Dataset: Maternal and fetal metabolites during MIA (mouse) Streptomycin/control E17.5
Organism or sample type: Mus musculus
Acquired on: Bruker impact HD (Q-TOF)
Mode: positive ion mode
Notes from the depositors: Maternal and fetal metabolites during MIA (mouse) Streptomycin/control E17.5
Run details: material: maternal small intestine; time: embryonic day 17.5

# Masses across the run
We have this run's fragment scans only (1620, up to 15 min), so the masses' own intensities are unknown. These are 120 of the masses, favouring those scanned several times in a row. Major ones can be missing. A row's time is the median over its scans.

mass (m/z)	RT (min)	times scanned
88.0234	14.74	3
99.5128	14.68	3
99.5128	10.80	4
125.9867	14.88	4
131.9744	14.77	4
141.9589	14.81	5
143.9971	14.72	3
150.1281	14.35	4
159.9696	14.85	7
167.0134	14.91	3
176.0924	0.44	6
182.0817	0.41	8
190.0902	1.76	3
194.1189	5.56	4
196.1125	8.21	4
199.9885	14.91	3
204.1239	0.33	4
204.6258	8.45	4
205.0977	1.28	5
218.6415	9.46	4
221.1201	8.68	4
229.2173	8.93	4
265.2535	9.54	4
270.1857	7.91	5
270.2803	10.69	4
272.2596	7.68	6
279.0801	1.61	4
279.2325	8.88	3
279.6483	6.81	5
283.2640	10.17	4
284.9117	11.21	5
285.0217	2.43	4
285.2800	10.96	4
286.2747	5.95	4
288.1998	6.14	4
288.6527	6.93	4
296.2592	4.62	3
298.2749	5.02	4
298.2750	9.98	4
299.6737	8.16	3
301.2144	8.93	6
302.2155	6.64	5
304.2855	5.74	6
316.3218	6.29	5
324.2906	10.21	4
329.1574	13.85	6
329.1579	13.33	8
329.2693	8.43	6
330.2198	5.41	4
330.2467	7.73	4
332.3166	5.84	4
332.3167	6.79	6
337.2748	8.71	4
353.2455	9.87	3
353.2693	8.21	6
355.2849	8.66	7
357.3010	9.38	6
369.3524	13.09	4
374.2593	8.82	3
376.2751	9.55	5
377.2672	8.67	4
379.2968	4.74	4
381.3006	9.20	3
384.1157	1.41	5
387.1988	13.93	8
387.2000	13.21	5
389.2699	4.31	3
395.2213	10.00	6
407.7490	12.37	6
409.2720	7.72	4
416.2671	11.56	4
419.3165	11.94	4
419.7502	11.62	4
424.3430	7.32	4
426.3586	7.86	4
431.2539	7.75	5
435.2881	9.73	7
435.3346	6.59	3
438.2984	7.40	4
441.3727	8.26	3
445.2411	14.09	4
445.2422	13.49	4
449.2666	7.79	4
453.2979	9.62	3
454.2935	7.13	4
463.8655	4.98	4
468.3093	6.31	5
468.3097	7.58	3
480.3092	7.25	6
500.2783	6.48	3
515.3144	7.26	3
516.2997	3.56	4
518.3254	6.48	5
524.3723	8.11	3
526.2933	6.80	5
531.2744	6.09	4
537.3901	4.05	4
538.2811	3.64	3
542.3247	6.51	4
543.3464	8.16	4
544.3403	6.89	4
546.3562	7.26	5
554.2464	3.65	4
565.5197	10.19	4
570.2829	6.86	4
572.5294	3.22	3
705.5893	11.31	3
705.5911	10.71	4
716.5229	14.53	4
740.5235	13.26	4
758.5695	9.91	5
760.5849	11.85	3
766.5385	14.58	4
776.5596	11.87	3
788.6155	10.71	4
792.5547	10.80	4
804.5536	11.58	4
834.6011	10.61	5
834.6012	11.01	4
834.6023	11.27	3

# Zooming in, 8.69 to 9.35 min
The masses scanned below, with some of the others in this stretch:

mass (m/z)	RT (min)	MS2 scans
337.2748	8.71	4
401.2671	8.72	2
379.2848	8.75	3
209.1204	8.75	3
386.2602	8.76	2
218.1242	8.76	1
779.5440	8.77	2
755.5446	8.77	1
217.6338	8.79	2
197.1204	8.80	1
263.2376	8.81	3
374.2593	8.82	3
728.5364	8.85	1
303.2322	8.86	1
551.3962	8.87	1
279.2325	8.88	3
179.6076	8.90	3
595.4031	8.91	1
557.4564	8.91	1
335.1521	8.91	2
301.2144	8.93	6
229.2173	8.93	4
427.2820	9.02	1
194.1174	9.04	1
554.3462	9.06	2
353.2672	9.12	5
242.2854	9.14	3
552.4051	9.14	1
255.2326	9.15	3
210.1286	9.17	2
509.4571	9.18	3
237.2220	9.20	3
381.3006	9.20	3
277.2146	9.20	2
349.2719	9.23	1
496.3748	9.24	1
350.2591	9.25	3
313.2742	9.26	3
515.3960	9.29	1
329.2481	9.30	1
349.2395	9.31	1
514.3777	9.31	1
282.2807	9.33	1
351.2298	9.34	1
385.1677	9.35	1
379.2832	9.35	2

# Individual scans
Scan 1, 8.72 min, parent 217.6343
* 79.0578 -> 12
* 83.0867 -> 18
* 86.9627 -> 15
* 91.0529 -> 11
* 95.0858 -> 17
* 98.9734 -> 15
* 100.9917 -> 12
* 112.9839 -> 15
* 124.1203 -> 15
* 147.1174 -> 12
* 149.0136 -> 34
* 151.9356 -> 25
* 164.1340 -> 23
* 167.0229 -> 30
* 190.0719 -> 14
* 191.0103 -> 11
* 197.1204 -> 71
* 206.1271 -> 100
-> No confident formula. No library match.

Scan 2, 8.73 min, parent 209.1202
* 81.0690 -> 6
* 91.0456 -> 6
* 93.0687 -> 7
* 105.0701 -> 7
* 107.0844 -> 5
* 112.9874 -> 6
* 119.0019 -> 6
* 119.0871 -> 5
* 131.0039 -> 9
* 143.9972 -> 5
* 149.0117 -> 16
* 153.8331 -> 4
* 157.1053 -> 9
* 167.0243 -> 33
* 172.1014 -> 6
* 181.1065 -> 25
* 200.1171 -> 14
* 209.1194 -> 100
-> No confident formula. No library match.

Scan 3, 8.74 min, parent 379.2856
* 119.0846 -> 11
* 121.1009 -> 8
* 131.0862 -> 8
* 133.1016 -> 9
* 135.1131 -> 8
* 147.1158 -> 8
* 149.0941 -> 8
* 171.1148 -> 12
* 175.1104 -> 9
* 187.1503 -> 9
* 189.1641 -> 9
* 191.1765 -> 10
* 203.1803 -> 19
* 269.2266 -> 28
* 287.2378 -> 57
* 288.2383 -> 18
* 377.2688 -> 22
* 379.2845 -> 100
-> C23H39O4+; most likely C23H38O4 as [M+H]+. No structure assigned.
Peaks:
m/z 121.1009 C9H13+
m/z 131.0862 C10H11+
m/z 133.1016 C10H13+
m/z 189.1641 C14H21+
m/z 203.1803 C15H23+
m/z 269.2266 C20H29+
m/z 287.2378 C20H31O+ (loss of C3H8O3)
m/z 379.2845 precursor

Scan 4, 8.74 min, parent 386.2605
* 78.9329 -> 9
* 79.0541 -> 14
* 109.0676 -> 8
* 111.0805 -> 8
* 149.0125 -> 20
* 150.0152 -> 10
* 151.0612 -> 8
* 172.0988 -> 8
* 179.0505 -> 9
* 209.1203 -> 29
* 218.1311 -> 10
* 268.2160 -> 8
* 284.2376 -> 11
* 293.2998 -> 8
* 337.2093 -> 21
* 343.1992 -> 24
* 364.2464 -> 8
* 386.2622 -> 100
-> Small ions: 79.0541 C6H7+. No confident formula. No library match.

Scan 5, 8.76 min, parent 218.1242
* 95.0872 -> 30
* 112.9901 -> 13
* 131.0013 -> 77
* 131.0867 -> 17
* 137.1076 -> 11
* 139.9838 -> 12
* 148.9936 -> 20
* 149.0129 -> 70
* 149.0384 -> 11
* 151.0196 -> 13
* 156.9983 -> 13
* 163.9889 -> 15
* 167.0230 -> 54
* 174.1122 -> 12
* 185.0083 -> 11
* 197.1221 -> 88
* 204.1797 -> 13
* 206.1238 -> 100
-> No confident formula. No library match.

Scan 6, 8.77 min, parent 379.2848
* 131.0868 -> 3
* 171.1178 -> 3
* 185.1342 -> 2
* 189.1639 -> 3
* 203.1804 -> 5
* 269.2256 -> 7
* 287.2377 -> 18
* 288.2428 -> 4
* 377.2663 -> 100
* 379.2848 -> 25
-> The ion is C23H39O4+. This scan alone may not settle the call.

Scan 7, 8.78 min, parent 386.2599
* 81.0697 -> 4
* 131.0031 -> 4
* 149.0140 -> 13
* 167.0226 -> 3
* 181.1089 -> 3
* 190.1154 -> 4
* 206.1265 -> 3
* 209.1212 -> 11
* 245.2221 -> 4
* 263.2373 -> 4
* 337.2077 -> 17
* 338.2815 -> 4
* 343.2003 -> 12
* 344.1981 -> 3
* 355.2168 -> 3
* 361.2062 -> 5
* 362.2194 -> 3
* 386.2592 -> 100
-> Losses from the precursor: CH5N to 355.2168. Small ions: 81.0697 C6H9+. No confident formula. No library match.

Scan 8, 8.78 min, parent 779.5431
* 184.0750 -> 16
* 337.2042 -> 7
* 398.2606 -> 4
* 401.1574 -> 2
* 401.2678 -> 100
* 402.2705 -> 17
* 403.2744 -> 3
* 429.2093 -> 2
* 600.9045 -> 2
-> Appears at about the same time as scan 3, and the two masses fit one molecule, C23H38O4, as [M+H]+ there and [2M+Na]+ here. Tentatively the lipid MG 20:4 (C23H38O4, [2M+Na]+). This ion alone may not settle the call.

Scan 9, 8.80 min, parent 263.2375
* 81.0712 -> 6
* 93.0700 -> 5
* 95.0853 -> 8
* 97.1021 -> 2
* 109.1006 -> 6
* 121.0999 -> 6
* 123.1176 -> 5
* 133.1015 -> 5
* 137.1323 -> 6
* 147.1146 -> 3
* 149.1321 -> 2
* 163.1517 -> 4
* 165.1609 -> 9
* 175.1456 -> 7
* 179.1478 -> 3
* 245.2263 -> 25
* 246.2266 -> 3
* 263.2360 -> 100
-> The ion is C18H31O+. Possibly formed in the source.
Peaks:
m/z 93.0700 C7H9+
m/z 95.0853 C7H11+
m/z 97.1021 C7H13+
m/z 109.1006 C8H13+
m/z 123.1176 C9H15+
m/z 133.1015 C10H13+
m/z 137.1323 C10H17+
m/z 149.1321 C11H17+
m/z 245.2263 C18H29+ (loss of H2O)
m/z 263.2360 precursor

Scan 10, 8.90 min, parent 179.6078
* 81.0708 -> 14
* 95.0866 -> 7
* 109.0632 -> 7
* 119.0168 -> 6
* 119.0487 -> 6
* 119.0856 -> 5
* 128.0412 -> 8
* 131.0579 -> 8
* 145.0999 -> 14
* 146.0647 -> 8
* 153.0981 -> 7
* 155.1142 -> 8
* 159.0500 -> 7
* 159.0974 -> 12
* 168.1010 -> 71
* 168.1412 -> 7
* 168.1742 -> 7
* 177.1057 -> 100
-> No confident formula. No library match.

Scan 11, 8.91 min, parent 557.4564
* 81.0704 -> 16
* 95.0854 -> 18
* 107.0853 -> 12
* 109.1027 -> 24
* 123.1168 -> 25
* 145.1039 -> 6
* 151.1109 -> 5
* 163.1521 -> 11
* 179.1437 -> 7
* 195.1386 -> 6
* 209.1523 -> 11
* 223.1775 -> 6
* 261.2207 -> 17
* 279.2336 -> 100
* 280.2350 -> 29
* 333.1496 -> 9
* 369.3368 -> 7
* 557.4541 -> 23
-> The ion is C36H61O4+.
Peaks:
m/z 81.0704 C6H9+
m/z 95.0854 C7H11+
m/z 107.0853 C8H11+
m/z 123.1168 C9H15+
m/z 179.1437 C12H19O+
m/z 195.1386 C12H19O2+
m/z 261.2207 C18H29O+
m/z 279.2336 C18H31O2+
m/z 369.3368 C23H45O3+
m/z 557.4541 precursor

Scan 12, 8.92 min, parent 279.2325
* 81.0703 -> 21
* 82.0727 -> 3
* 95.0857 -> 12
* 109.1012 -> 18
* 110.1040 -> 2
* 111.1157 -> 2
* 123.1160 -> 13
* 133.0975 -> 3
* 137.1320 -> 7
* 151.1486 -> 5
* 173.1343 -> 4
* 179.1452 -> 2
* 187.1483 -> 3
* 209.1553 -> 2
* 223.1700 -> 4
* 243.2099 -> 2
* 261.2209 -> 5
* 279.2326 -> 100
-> The ion is C18H31O2+. Likely class: Fatty Acyls.
Peaks:
m/z 81.0703 C6H9+
m/z 95.0857 C7H11+
m/z 109.1012 C8H13+
m/z 123.1160 C9H15+
m/z 137.1320 C10H17+
m/z 151.1486 C11H19+
m/z 223.1700 C14H23O2+ (loss of C4H8)
m/z 243.2099 C18H27+ (loss of 2 H2O)
m/z 261.2209 C18H29O+ (loss of H2O)
m/z 279.2326 precursor

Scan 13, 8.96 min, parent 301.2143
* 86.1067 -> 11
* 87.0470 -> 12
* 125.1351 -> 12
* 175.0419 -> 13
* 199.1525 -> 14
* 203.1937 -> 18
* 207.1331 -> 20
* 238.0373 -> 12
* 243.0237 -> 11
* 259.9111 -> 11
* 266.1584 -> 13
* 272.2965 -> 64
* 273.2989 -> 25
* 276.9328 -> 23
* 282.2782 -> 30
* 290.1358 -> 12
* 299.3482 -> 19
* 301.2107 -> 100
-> The ion is C18H30NaO2+. This ion alone may not settle the call.

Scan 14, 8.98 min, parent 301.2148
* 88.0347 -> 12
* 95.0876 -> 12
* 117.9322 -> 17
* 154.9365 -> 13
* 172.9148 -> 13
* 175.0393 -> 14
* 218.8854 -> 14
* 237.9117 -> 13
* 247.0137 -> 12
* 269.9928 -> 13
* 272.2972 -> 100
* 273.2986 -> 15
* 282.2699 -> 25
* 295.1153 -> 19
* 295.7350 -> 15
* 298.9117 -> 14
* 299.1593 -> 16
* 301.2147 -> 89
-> The ion is C18H30NaO2+. This ion alone may not settle the call.

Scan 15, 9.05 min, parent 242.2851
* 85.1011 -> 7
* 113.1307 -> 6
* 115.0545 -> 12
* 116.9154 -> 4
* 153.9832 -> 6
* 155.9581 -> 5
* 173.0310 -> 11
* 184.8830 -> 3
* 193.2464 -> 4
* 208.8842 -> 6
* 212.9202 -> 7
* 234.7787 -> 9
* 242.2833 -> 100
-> The ion is C16H36N+.

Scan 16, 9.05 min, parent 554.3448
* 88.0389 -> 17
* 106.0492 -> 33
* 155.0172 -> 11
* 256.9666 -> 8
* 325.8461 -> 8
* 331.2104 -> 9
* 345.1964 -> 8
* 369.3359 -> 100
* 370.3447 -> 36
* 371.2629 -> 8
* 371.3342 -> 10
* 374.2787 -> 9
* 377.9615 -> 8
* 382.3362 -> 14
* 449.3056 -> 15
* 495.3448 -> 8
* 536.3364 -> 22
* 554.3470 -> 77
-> Tentatively the lipid LPS 20:0 (C26H52NO9P, [M+H]+).
Peaks:
m/z 88.0389 C3H6NO2+
m/z 106.0492 C3H8NO3+
m/z 331.2104 C17H31O6+
m/z 369.3359 C23H45O3+
m/z 495.3448 C25H52O7P+ (loss of CHNO2)
m/z 536.3364 C26H51NO8P+ (loss of H2O)
m/z 554.3470 precursor

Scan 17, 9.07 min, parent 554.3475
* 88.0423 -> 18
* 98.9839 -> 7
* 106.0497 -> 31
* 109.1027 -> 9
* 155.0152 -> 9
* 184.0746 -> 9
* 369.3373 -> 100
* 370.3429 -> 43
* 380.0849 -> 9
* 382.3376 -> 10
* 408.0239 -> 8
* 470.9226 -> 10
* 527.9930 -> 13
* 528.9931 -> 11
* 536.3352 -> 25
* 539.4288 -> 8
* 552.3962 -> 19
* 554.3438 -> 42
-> Tentatively the lipid LPS 20:0 (C26H52NO9P, [M+H]+).
Peaks:
m/z 98.9839 H4O4P+
m/z 106.0497 C3H8NO3+
m/z 184.0746 C5H15NO4P+
m/z 369.3373 C23H45O3+
m/z 536.3352 C26H51NO8P+ (loss of H2O)
m/z 554.3438 precursor

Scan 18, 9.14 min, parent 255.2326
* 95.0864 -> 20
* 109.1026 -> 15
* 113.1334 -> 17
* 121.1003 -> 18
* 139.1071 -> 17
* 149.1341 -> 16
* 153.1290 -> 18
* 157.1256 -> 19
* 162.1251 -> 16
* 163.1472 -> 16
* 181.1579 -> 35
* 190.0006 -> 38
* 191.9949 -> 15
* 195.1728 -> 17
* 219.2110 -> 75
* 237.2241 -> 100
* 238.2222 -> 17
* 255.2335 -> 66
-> Losses from the precursor: 2 H2O to 219.2110. Small ions: 113.1334 C8H17+, 95.0864 C7H11+. No confident formula. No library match.

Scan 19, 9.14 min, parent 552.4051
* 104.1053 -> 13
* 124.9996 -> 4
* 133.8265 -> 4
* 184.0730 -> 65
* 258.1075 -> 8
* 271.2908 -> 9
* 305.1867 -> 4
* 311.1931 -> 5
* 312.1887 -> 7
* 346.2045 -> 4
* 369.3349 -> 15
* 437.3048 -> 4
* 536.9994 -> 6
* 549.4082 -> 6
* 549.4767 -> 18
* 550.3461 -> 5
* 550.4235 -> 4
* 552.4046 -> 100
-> Tentatively the lipid LPC 20:0 (C28H58NO7P, [M+H]+).

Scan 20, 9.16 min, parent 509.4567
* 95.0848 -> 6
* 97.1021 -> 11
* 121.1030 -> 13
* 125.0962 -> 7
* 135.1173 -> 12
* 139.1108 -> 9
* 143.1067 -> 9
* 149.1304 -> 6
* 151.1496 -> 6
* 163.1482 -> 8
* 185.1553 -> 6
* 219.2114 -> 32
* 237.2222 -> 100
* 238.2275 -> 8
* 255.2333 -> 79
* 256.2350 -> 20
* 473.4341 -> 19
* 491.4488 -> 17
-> The ion is C32H61O4+.
Peaks:
m/z 95.0848 C7H11+
m/z 97.1021 C7H13+
m/z 125.0962 C8H13O+
m/z 135.1173 C10H15+
m/z 143.1067 C8H15O2+
m/z 163.1482 C12H19+
m/z 219.2114 C16H27+
m/z 237.2222 C16H29O+
m/z 255.2333 C16H31O2+
m/z 473.4341 C32H57O2+ (loss of 2 H2O)
m/z 491.4488 C32H59O3+ (loss of H2O)

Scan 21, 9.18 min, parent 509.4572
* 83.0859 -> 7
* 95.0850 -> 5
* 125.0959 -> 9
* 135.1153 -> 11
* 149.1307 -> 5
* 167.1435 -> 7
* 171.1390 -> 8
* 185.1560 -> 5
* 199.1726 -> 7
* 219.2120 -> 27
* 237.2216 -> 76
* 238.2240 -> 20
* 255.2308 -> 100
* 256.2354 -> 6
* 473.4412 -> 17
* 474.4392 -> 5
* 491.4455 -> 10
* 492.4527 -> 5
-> The ion is C32H61O4+.

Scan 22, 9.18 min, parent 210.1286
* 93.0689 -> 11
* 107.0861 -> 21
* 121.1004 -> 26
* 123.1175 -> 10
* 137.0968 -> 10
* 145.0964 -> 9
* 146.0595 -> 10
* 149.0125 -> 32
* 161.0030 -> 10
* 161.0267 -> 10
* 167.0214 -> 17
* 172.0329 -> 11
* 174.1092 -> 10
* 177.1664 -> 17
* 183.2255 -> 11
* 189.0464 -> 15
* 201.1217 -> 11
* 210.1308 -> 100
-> No confident formula. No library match.

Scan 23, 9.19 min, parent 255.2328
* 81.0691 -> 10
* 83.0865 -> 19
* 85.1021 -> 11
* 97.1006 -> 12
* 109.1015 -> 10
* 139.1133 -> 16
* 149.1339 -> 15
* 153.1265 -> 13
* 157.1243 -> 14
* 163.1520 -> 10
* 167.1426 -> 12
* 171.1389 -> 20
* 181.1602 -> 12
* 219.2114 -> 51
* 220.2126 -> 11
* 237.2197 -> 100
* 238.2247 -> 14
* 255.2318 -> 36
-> C16H31O2+; most likely C16H30O2 as [M+H]+. No structure assigned.

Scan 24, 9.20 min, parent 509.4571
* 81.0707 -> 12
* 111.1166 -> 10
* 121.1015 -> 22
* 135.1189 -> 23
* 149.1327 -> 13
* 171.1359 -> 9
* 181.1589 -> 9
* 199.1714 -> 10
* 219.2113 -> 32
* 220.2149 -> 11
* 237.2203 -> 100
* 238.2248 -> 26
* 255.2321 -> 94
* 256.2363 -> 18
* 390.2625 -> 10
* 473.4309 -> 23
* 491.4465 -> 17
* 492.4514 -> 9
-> Elutes with scan 23, and the two masses fit one molecule, C16H30O2, as [M+H]+ there and [2M+H]+ here. So this ion is probably C32H61O4+.

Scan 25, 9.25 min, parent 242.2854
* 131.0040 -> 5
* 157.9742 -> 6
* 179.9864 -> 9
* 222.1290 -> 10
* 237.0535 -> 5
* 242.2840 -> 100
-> Best ion formula, uncertain: C16H36N+.

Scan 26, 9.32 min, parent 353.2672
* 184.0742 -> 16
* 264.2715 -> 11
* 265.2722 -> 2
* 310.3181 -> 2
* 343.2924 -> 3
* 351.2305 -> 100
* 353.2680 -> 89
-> The ion is C19H38NaO4+. This ion alone may not settle the call.

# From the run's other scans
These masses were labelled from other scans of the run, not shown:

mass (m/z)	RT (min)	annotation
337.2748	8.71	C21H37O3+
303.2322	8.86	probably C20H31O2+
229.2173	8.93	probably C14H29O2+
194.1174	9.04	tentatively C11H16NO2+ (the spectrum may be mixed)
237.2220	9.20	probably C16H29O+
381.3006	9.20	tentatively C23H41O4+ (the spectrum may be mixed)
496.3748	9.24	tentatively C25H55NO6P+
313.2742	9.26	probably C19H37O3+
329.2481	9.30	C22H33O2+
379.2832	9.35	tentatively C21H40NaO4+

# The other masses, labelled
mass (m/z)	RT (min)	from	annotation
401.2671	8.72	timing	probably [M+Na]+ of the molecule that gives 779.5440 (tentatively MG 20:4)
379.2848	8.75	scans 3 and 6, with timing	probably [M+H]+ of the molecule that gives 779.5440 (tentatively MG 20:4)
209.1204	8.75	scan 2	unlabelled
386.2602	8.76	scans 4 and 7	unlabelled
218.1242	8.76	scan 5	unlabelled
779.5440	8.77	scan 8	tentatively MG 20:4, C23H38O4 [2M+Na]+
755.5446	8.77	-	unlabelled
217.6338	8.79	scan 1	unlabelled
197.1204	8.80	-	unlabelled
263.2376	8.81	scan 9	C18H31O+
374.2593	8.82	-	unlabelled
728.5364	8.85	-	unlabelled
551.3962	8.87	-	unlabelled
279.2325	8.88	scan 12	C18H31O2+
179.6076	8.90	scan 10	unlabelled
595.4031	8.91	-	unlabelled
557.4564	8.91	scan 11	C36H61O4+
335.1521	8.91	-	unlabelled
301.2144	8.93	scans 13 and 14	probably C18H30NaO2+
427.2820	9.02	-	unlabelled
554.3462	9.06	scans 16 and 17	tentatively LPS 20:0, C26H52NO9P [M+H]+
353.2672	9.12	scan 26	probably C19H38NaO4+
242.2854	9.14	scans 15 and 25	probably C16H36N+
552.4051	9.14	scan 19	tentatively LPC 20:0, C28H58NO7P [M+H]+
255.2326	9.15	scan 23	probably C16H30O2 [M+H]+
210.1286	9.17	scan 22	unlabelled
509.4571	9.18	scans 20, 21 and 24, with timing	probably [2M+H]+ of the molecule that gives 255.2326 (C16H30O2)
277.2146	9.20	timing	probably [M+Na]+ of the molecule that gives 255.2326 (C16H30O2)
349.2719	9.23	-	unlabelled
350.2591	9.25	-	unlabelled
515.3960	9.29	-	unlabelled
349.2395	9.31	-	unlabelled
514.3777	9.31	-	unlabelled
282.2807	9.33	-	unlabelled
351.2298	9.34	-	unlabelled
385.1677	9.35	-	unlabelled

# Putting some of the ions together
- At 8.77 min, 3 masses probably come from one molecule, tentatively MG 20:4 (C23H38O4): 779.5440 [2M+Na]+, 379.2848 [M+H]+ and 401.2671 [M+Na]+.
- At 9.15 min, 3 masses probably come from one molecule, C16H30O2: 255.2326 [M+H]+, 277.2146 [M+Na]+ and 509.4571 [2M+H]+.